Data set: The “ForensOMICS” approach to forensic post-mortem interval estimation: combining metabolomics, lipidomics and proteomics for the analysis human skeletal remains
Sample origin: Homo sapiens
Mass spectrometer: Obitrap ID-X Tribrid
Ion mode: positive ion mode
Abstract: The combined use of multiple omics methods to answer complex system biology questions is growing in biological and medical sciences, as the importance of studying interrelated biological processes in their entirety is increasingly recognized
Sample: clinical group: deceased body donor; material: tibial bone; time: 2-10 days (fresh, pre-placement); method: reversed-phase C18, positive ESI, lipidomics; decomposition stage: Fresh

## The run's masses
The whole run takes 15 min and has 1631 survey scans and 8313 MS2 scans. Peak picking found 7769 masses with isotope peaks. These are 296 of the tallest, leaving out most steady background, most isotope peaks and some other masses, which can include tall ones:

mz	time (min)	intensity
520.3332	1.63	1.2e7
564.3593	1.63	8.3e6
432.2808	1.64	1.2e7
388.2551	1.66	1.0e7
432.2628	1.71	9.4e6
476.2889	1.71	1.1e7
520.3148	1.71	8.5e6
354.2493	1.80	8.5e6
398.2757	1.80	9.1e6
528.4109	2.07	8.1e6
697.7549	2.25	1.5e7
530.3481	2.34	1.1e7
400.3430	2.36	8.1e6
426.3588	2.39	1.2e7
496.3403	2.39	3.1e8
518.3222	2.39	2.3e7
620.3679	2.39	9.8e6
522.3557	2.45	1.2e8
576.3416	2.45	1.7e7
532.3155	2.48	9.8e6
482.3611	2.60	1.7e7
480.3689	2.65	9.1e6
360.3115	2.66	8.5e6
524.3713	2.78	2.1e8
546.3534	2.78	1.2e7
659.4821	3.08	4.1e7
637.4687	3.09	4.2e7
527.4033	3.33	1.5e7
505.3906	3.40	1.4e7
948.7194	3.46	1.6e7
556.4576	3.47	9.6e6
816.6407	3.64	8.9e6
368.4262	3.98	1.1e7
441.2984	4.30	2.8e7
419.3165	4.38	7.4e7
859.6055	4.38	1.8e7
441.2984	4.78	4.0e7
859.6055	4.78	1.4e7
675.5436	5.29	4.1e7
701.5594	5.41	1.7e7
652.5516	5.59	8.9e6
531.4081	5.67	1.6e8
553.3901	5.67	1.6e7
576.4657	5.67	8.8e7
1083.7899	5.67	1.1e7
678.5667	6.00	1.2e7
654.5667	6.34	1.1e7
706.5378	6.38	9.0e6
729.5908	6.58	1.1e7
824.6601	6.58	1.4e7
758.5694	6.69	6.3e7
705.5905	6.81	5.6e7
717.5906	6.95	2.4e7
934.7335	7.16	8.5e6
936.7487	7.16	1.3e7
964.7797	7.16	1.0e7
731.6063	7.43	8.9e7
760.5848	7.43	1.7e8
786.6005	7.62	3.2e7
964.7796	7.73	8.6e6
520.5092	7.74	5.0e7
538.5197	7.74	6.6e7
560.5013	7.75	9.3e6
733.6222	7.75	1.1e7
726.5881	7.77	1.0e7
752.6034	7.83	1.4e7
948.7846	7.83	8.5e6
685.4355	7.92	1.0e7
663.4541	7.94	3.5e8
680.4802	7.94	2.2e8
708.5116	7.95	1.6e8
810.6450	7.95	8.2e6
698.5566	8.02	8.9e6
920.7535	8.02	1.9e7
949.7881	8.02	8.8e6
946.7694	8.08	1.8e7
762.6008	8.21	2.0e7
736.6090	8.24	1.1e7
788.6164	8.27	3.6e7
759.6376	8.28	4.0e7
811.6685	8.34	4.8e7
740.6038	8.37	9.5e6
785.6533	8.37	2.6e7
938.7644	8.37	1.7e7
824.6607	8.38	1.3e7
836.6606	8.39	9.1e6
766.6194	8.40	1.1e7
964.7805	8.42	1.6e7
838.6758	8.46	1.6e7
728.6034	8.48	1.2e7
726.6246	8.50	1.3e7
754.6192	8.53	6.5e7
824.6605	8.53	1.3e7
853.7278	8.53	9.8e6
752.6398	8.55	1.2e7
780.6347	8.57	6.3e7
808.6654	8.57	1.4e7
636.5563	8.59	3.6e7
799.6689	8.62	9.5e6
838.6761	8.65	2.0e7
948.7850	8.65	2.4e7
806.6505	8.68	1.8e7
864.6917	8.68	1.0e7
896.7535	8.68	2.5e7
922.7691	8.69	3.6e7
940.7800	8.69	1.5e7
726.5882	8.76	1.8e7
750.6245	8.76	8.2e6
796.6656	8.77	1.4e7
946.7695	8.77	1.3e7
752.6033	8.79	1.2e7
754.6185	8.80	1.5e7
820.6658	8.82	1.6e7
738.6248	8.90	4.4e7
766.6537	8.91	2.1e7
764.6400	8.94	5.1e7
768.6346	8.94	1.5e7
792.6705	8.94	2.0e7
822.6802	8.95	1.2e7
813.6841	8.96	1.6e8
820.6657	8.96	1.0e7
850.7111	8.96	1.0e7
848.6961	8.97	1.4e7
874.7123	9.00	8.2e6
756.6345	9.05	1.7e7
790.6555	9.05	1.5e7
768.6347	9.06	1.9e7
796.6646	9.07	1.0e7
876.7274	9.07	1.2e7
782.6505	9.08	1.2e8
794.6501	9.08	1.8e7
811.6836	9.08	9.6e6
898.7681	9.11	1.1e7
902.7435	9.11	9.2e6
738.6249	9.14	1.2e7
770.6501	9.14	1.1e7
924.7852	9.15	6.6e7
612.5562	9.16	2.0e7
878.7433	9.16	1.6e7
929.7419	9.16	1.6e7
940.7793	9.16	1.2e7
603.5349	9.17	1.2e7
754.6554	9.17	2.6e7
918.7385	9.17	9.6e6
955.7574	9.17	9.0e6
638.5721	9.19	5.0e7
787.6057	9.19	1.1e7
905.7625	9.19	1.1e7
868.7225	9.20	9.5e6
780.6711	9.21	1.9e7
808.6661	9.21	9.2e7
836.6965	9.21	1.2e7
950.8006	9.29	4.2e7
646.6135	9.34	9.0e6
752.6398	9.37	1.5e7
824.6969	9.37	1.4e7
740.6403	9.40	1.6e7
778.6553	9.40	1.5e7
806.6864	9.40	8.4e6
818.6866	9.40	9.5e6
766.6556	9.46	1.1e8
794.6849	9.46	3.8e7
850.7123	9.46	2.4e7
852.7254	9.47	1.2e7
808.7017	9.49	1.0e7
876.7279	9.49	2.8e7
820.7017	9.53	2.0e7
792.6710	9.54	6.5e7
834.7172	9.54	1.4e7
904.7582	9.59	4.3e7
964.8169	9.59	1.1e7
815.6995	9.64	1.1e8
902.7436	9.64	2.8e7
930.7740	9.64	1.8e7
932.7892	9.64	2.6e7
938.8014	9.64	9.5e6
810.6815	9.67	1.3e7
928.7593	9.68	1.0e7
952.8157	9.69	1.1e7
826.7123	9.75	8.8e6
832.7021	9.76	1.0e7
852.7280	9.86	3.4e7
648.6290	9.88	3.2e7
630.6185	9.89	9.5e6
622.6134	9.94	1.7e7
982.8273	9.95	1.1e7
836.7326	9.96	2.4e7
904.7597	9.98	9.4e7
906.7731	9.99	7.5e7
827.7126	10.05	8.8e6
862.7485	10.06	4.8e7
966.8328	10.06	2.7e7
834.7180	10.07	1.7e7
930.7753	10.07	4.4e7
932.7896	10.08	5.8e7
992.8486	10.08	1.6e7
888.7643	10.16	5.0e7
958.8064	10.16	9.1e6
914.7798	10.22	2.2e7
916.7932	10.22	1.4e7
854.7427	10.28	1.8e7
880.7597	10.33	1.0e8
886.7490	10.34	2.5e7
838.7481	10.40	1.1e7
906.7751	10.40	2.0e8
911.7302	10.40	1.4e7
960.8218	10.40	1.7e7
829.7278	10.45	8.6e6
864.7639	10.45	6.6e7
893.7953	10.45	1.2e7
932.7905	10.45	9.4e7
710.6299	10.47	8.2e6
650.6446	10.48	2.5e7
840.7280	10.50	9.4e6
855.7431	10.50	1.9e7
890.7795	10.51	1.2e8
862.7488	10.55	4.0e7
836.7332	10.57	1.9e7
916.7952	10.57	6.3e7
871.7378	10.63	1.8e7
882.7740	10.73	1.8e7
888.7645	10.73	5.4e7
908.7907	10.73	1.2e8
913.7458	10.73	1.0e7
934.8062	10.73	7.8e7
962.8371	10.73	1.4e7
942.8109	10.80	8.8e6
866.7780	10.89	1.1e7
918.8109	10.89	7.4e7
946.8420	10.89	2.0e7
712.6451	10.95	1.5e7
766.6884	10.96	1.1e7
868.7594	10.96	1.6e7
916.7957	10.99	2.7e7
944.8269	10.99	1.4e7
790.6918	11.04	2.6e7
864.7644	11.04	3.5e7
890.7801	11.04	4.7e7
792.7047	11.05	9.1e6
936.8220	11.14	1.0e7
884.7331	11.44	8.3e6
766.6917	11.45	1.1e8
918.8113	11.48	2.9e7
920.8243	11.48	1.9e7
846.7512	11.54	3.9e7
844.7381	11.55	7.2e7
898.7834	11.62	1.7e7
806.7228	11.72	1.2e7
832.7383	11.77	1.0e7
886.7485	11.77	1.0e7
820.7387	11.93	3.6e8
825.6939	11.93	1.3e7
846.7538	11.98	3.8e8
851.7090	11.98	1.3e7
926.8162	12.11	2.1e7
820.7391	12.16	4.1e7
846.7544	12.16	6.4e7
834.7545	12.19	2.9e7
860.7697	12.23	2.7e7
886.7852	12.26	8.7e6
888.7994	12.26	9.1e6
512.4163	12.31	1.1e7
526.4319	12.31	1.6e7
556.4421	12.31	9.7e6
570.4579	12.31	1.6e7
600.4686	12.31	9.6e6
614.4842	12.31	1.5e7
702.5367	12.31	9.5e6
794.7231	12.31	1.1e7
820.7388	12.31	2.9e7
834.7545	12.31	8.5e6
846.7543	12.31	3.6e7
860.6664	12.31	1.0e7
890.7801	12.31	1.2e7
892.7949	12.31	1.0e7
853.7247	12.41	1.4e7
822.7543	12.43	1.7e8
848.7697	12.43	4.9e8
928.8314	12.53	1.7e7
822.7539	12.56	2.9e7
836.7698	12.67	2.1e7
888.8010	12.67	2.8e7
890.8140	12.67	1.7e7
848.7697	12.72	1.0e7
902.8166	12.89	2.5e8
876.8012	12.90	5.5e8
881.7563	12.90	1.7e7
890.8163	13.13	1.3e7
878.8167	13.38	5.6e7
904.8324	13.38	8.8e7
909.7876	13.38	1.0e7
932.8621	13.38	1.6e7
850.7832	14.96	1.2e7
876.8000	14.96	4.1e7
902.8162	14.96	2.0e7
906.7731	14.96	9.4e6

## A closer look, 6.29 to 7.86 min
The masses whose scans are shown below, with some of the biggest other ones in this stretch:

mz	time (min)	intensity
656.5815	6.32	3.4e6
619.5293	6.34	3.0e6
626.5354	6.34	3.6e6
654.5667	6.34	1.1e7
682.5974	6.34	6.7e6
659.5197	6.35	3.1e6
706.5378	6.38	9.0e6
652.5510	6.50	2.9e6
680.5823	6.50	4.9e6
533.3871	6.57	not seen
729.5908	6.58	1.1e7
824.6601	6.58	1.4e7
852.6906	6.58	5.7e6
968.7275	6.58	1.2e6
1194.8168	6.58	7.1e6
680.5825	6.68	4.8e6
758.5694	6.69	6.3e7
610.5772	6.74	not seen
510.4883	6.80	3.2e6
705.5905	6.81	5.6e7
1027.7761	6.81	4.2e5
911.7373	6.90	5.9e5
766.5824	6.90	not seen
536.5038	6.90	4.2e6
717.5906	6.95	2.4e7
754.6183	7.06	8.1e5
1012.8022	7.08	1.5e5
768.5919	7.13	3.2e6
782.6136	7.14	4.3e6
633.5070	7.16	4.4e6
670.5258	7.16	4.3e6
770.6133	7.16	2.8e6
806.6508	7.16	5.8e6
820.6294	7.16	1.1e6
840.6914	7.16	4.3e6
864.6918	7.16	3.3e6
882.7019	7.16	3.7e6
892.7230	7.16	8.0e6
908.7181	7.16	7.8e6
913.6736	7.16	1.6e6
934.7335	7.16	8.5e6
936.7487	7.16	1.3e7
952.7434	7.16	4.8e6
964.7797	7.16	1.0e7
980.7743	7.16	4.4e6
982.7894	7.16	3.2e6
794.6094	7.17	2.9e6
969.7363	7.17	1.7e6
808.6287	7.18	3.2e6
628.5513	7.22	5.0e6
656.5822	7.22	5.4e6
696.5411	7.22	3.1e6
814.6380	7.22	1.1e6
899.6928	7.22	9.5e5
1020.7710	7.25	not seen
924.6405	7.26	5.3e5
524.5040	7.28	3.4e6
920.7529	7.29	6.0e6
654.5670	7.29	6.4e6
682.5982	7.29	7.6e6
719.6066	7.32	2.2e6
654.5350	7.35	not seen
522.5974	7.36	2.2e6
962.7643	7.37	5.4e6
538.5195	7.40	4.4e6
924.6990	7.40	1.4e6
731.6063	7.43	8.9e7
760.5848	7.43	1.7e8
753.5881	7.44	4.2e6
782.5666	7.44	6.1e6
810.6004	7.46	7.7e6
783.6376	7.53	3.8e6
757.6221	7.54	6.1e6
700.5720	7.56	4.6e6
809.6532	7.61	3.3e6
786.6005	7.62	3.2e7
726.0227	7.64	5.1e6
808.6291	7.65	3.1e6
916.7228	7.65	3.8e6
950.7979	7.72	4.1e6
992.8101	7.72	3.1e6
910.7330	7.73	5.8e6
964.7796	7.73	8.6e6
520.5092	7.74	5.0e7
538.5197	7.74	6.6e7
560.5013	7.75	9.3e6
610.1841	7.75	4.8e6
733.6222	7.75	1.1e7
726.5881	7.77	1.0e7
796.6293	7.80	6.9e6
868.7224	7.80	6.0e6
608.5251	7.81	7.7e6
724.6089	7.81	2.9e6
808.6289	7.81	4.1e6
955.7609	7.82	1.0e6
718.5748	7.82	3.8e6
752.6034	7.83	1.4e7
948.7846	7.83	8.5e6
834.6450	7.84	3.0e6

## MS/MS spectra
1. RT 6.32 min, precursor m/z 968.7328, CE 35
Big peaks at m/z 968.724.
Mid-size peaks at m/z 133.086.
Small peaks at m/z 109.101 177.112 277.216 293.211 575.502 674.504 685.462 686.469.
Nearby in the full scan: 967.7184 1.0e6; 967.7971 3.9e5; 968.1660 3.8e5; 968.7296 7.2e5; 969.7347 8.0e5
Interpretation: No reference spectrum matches. No confident formula. By mass alone: 109.101 C8H13+.

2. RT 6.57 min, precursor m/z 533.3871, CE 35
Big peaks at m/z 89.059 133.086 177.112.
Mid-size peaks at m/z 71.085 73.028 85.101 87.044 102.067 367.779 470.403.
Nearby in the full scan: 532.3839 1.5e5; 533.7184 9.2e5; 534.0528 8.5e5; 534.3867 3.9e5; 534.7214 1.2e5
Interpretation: Precursor ion composition C29H57O6S+; no structure assigned.
Annotated peaks: 87.044 = C4H7O2+; 85.101 = C6H13+; 73.028 = C3H5O2+; 71.085 = C5H11+

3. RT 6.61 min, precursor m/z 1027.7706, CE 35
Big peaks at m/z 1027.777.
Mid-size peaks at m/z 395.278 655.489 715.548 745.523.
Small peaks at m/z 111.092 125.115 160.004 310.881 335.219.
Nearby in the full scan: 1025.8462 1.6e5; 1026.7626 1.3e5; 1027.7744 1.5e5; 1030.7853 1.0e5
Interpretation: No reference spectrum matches. No confident formula. By mass alone: 111.092 C6H11N2+.

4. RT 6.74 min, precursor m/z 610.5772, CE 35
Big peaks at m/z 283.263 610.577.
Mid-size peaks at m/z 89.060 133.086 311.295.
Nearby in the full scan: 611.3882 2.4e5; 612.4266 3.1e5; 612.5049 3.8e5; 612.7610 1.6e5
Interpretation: Composition C38H76NO4+; not identified further.
Annotated peaks: 610.577 = C38H76NO4+ (precursor); 311.295 = C20H39O2+; 283.263 = C18H35O2+

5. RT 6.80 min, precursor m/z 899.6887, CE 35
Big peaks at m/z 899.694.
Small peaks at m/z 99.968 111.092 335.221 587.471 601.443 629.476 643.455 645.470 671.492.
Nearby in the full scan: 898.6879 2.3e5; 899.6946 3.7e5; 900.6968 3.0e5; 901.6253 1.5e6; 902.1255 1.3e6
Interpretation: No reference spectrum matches. No confident formula. By mass alone: 111.092 C6H11N2+.

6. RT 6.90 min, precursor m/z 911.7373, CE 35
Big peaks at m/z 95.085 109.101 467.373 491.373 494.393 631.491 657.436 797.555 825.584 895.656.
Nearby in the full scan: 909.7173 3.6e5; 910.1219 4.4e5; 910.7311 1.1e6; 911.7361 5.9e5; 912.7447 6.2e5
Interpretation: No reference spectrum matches. No confident formula. By mass alone: 109.101 C8H13+, 95.085 C7H11+.

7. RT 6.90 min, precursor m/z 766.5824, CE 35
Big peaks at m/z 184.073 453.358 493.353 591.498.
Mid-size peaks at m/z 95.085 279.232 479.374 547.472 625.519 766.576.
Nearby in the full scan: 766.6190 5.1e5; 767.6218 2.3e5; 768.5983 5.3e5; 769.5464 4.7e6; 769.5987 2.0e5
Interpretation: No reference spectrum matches. No confident formula. By mass alone: 95.085 C7H11+.

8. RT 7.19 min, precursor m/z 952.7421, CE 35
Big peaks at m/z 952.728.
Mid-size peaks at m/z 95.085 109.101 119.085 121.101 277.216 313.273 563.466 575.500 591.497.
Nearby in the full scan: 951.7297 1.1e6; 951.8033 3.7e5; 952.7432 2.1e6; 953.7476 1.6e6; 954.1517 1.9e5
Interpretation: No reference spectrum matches. No confident formula. By mass alone: 121.101 C9H13+, 119.085 C9H11+, 109.101 C8H13+, 95.085 C7H11+.

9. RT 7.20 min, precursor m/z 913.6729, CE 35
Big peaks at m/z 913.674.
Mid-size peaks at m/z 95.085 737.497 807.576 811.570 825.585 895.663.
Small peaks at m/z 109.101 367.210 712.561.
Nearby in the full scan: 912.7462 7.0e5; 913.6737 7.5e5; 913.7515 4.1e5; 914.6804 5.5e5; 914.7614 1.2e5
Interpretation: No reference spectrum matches. No confident formula. Precursor loses H2O to 895.663. By mass alone: 109.101 C8H13+, 95.085 C7H11+.

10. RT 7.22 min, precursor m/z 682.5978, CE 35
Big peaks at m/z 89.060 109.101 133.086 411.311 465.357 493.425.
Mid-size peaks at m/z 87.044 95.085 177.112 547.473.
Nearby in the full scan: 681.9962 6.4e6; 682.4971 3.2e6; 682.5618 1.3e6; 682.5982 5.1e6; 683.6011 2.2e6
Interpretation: C41H80NO6+; most likely C41H76O6 as [M+NH4]+. No structure assigned. The spectrum may be mixed.
Annotated peaks: 493.425 = C31H57O4+; 411.311 = C24H43O5+; 109.101 = C8H13+; 95.085 = C7H11+; 87.044 = C4H7O2+

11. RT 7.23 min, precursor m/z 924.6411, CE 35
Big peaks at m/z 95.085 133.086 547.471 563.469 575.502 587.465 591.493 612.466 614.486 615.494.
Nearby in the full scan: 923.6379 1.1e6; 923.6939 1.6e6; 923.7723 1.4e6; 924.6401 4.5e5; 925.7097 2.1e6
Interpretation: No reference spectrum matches. No confident formula. By mass alone: 95.085 C7H11+. The spectrum may be mixed.

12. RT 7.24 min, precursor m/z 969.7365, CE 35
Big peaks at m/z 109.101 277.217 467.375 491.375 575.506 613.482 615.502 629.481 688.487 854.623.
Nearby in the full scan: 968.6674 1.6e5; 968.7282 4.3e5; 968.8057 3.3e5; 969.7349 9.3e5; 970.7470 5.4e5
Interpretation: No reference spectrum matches. No confident formula. By mass alone: 109.101 C8H13+.

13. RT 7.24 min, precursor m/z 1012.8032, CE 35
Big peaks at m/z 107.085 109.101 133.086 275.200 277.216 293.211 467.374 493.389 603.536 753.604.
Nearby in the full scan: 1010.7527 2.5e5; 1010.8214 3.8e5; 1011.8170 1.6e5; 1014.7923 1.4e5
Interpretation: Tentatively the lipid Hex2Cer 46:1;O2 (C58H111NO13, [M+H-H2O]+).
Annotated peaks: 603.536 = C39H71O4+; 493.389 = C30H53O5+; 467.374 = C28H51O5+; 293.211 = C18H29O3+; 277.216 = C18H29O2+; 275.200 = C18H27O2+; 109.101 = C8H13+; 107.085 = C8H11+

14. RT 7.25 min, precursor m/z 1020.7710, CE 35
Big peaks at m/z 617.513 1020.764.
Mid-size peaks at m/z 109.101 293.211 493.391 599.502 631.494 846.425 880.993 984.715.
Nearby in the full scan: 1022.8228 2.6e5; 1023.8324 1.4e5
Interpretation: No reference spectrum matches. No confident formula. By mass alone: 109.101 C8H13+.

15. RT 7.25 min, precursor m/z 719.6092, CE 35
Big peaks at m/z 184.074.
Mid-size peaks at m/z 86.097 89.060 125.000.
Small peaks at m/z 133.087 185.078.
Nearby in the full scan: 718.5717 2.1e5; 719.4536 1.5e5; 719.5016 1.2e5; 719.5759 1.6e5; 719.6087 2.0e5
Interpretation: C40H84N2O6P+; most likely C40H83N2O6P as [M+H]+. No structure assigned. Likely class: Sphingolipids. The spectrum may be mixed.
Annotated peaks: 125.000 = C2H6O4P+; 86.097 = C5H12N+

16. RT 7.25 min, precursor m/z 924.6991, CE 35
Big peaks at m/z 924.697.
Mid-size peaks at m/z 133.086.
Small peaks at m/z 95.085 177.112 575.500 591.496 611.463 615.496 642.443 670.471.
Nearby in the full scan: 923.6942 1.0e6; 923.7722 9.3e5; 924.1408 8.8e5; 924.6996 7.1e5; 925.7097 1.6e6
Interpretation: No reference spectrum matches. No confident formula. By mass alone: 95.085 C7H11+. The spectrum may be mixed.

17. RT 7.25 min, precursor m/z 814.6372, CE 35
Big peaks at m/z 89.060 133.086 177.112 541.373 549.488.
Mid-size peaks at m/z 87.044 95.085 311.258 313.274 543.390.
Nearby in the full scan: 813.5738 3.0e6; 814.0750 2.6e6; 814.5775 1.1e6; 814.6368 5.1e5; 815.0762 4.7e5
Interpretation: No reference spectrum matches. No confident formula. By mass alone: 95.085 C7H11+, 89.060 C4H9O2+, 87.044 C4H7O2+. The spectrum may be mixed.

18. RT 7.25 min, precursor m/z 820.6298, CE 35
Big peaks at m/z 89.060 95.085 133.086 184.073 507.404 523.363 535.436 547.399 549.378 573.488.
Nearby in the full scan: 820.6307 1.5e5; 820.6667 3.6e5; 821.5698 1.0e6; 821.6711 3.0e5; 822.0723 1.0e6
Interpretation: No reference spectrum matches. No confident formula. By mass alone: 95.085 C7H11+, 89.060 C4H9O2+. The spectrum may be mixed.

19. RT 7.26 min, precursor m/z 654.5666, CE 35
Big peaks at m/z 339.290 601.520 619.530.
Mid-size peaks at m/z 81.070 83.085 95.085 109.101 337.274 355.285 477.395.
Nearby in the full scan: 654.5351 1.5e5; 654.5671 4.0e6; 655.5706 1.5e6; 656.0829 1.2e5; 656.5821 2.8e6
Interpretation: C39H76NO6+; most likely C39H72O6 as [M+NH4]+. No structure assigned.
Annotated peaks: 619.530 = C39H71O5+ (H2O + NH3 lost); 601.520 = C39H69O4+ (2 H2O + NH3 lost); 355.285 = C21H39O4+; 339.290 = C21H39O3+; 337.274 = C21H37O3+; 109.101 = C8H13+; 95.085 = C7H11+; 83.085 = C6H11+; 81.070 = C6H9+

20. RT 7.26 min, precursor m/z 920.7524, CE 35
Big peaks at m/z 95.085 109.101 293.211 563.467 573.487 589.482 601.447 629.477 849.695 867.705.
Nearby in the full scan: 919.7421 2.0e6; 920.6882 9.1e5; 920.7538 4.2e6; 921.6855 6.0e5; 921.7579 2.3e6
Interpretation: Tentative composition C55H102NO9+.
Annotated peaks: 867.705 = C55H95O7+ (2 H2O + NH3 lost); 849.695 = C55H93O6+; 589.482 = C37H65O5+; 573.487 = C37H65O4+; 563.467 = C35H63O5+; 293.211 = C18H29O3+; 109.101 = C8H13+; 95.085 = C7H11+

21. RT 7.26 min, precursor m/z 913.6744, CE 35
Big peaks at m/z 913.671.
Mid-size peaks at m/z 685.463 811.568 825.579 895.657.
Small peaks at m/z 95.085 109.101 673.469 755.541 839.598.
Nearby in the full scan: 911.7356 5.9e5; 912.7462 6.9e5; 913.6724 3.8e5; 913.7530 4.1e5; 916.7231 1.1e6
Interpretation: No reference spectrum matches. No confident formula. By mass alone: 109.101 C8H13+, 95.085 C7H11+. The spectrum may be mixed.

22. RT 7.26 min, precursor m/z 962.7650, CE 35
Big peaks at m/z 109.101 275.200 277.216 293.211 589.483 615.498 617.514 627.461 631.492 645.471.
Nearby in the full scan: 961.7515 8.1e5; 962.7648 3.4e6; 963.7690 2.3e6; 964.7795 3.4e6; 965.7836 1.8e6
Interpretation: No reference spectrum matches. No confident formula. By mass alone: 109.101 C8H13+.

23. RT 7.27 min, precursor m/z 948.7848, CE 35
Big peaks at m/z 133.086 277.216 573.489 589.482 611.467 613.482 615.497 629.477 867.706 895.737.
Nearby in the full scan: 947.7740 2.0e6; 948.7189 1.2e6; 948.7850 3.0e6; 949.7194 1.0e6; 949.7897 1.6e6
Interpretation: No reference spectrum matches. No confident formula.

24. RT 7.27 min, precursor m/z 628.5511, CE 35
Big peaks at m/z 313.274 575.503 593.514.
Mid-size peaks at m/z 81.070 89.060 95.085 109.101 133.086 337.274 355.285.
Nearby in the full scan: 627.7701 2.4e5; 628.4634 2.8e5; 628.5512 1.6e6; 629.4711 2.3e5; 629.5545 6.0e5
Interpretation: C37H74NO6+; most likely C37H70O6 as [M+NH4]+. No structure assigned.
Annotated peaks: 593.514 = C37H69O5+ (H2O + NH3 lost); 575.503 = C37H67O4+ (2 H2O + NH3 lost); 355.285 = C21H39O4+; 337.274 = C21H37O3+; 313.274 = C19H37O3+; 109.101 = C8H13+; 95.085 = C7H11+; 81.070 = C6H9+

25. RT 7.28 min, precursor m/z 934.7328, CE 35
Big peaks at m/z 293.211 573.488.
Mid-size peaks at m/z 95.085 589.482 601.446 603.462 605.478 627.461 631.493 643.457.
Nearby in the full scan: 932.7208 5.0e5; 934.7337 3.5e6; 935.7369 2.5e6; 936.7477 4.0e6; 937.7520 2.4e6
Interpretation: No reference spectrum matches. No confident formula. By mass alone: 95.085 C7H11+.

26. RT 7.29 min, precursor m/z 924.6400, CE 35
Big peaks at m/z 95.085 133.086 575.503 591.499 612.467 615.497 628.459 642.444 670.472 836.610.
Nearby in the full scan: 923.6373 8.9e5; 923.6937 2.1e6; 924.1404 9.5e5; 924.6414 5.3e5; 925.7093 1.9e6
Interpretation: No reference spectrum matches. No confident formula. By mass alone: 95.085 C7H11+. The spectrum may be mixed.

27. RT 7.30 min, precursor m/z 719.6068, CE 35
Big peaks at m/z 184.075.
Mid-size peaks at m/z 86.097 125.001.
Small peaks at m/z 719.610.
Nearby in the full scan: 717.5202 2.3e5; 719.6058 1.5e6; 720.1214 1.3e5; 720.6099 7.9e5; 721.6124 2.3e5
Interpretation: C40H84N2O6P+; most likely C40H83N2O6P as [M+H]+. No structure assigned. Likely class: Sphingolipids.
Annotated peaks: 719.610 = C40H84N2O6P+ (precursor); 125.001 = C2H6O4P+; 86.097 = C5H12N+

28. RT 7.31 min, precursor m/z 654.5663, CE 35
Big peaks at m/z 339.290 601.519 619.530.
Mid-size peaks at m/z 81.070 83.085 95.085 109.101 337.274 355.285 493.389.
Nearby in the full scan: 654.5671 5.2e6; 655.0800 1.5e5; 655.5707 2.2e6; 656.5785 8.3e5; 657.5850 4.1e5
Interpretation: C39H76NO6+; most likely C39H72O6 as [M+NH4]+. No structure assigned.
Annotated peaks: 619.530 = C39H71O5+ (H2O + NH3 lost); 601.519 = C39H69O4+ (2 H2O + NH3 lost); 355.285 = C21H39O4+; 339.290 = C21H39O3+; 337.274 = C21H37O3+; 109.101 = C8H13+; 95.085 = C7H11+; 83.085 = C6H11+; 81.070 = C6H9+

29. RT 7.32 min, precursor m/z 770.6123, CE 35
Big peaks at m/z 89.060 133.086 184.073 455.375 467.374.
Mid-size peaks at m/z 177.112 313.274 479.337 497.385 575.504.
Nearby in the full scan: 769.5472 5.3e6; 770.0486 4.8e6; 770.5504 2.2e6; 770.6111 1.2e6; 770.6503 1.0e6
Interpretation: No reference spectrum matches. No confident formula. By mass alone: 89.060 C4H9O2+. The spectrum may be mixed.

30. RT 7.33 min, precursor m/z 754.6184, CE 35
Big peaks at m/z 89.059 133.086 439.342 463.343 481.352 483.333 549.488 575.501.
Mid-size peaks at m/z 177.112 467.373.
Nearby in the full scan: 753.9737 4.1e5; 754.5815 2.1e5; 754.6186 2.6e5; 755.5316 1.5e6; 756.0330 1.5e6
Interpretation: Tentative composition C44H84NO8+. This scan alone may not settle the call. The spectrum may be mixed.
Annotated peaks: 575.501 = C37H67O4+; 549.488 = C35H65O4+; 483.333 = C27H47O7+; 481.352 = C28H49O6+; 467.373 = C28H51O5+; 439.342 = C26H47O5+

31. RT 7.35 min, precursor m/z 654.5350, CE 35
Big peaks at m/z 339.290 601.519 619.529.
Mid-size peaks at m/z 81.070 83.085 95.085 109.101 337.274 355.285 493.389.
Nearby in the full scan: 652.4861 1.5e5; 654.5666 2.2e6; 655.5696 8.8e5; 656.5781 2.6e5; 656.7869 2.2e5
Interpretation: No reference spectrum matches. No confident formula. By mass alone: 109.101 C8H13+, 95.085 C7H11+, 83.085 C6H11+, 81.070 C6H9+.

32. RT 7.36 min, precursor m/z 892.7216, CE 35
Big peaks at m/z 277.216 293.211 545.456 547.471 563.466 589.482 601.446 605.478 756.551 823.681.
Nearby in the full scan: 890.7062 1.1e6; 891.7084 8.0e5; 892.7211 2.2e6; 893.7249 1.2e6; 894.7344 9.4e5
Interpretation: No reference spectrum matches. No confident formula.

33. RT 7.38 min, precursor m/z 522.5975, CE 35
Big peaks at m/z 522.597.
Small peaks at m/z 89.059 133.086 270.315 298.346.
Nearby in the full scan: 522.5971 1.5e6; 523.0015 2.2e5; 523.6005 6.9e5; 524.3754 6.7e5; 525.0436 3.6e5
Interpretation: Composition C36H76N+; not identified further.
Annotated peaks: 522.597 = C36H76N+ (precursor); 298.346 = C20H44N+; 270.315 = C18H40N+

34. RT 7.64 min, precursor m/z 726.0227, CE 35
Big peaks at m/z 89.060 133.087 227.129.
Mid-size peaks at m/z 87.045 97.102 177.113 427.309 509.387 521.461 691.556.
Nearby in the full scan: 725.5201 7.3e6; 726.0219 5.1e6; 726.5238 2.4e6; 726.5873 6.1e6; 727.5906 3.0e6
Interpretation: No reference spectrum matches. No confident formula. By mass alone: 97.102 C7H13+, 89.060 C4H9O2+, 87.045 C4H7O2+. The spectrum may be mixed.

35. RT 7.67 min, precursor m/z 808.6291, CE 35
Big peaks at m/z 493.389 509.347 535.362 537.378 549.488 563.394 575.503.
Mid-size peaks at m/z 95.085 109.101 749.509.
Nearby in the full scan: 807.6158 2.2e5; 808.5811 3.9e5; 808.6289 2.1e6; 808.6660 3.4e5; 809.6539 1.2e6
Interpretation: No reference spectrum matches. No confident formula. By mass alone: 109.101 C8H13+, 95.085 C7H11+.

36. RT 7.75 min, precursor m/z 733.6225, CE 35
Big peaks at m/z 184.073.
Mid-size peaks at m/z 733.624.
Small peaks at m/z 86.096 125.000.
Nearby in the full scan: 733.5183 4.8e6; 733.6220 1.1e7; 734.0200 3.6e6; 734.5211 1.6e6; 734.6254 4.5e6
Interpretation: Fragments are those of a sphingomyelin. Mass fits SM 36:0;O2, C41H85N2O6P, as [M+H]+. Sum composition; the individual chains are not resolved.
Annotated peaks: 733.624 = C41H86N2O6P+ (precursor); 184.073 = C5H15NO4P+; 125.000 = C2H6O4P+; 86.096 = C5H12N+

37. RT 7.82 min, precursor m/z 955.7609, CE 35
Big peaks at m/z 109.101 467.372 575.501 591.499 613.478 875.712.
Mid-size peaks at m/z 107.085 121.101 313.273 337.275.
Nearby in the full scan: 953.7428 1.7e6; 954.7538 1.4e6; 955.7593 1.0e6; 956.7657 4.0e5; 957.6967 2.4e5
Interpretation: Tentative composition C62H100NO6+. What was isolated is the M+1 isotope of that ion.

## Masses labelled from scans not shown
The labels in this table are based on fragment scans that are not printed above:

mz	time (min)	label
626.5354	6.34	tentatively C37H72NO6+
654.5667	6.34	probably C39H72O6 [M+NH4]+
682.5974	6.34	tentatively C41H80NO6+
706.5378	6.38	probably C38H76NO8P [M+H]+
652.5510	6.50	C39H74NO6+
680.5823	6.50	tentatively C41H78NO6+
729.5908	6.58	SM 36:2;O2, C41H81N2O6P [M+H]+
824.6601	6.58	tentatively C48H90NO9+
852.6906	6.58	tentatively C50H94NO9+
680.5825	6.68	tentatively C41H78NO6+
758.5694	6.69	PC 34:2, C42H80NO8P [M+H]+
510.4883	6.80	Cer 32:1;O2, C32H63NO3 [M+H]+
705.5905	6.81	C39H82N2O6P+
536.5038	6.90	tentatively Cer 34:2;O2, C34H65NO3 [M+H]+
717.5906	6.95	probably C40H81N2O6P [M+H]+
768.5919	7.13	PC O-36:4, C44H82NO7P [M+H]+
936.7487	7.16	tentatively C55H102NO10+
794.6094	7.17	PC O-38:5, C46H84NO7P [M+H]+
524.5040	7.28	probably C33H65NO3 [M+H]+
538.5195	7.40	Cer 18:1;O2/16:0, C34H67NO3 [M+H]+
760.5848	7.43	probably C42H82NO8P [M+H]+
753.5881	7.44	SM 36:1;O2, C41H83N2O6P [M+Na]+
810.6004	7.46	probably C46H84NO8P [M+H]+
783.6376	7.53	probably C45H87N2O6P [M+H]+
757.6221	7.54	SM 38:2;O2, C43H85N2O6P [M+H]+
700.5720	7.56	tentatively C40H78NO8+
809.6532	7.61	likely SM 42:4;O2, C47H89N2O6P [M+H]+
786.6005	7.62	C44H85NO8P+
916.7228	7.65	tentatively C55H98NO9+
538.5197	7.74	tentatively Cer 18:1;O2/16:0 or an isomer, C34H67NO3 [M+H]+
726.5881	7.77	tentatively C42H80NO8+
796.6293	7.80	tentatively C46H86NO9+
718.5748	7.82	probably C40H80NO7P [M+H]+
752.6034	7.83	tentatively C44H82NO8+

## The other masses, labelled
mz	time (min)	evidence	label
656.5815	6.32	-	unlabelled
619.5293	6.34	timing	probably [M+H-H2O]+ of the molecule that gives 654.5667 (C39H72O6)
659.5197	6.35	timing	probably [M+Na]+ of the molecule that gives 654.5667 (C39H72O6)
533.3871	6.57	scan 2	C29H57O6S+ (not in the survey scan, so doubtful)
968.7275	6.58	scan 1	unlabelled
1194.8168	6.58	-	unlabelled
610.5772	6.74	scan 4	C38H76NO4+ (not in the survey scan, so doubtful)
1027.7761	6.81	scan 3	unlabelled
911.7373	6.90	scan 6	unlabelled
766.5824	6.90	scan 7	unlabelled
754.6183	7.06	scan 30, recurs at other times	tentatively C44H84NO8+ (the spectrum may be mixed) (perhaps background, or a peak's tail)
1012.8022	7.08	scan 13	tentatively Hex2Cer 46:1;O2, C58H111NO13 [M+H-H2O]+
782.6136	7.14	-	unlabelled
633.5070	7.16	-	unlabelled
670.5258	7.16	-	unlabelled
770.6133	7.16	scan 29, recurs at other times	unlabelled (perhaps background, or a peak's tail)
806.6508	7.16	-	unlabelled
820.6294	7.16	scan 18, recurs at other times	unlabelled (perhaps background, or a peak's tail)
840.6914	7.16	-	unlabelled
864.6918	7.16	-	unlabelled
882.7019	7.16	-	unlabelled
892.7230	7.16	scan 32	unlabelled
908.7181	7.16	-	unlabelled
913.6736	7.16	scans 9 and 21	unlabelled
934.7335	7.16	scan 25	unlabelled
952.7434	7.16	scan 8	unlabelled
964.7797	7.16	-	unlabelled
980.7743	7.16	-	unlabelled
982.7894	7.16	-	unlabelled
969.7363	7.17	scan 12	unlabelled
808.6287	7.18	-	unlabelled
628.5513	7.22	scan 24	probably C37H70O6 [M+NH4]+
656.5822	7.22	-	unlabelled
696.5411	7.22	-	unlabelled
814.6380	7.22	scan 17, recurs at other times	unlabelled (perhaps background, or a peak's tail)
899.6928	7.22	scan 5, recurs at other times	unlabelled (perhaps background, or a peak's tail)
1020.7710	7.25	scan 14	unlabelled
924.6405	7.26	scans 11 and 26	unlabelled
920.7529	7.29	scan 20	tentatively C55H102NO9+
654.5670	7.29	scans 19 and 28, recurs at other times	probably C39H72O6 [M+NH4]+ (perhaps background, or a peak's tail)
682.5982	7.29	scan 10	probably C41H76O6 [M+NH4]+ (the spectrum may be mixed)
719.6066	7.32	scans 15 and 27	probably C40H83N2O6P [M+H]+ (the spectrum may be mixed)
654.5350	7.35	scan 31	unlabelled
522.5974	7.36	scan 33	C36H76N+
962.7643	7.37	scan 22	unlabelled
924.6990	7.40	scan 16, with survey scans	probably an isotope peak of 923.6932
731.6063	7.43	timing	probably [M+H]+ of the molecule that gives 753.5881 (SM 36:1;O2)
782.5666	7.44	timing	probably [M+Na]+ of the molecule that gives 760.5848 (C42H82NO8P)
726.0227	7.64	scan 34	unlabelled
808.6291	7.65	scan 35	unlabelled
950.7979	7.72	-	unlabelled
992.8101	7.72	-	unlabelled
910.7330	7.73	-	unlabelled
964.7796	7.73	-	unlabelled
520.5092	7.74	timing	probably [M+H-H2O]+ of the molecule that gives 538.5197 (tentatively Cer 18:1;O2/16:0 or an isomer)
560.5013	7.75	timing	probably [M+Na]+ of the molecule that gives 538.5197 (tentatively Cer 18:1;O2/16:0 or an isomer)
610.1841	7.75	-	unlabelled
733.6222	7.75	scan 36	SM 36:0;O2, C41H85N2O6P [M+H]+
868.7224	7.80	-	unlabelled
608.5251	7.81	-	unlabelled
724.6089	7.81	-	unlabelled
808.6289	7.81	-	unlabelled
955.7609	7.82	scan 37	perhaps an isotope peak of C62H100NO6+
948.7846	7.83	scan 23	unlabelled
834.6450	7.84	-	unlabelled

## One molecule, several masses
- At 6.34 min, 3 masses probably come from one molecule, C39H72O6: 654.5667 [M+NH4]+, 659.5197 [M+Na]+ and 619.5293 [M+H-H2O]+.
- At 7.43 min, 2 masses probably come from one molecule, C42H82NO8P: 760.5848 [M+H]+ and 782.5666 [M+Na]+.
- At 7.44 min, 2 masses probably come from one molecule, SM 36:1;O2 (C41H83N2O6P): 753.5881 [M+Na]+ and 731.6063 [M+H]+.
- At 7.74 min, 3 masses probably come from one molecule, tentatively Cer 18:1;O2/16:0 or an isomer (C34H67NO3): 538.5197 [M+H]+, 560.5013 [M+Na]+ and 520.5092 [M+H-H2O]+.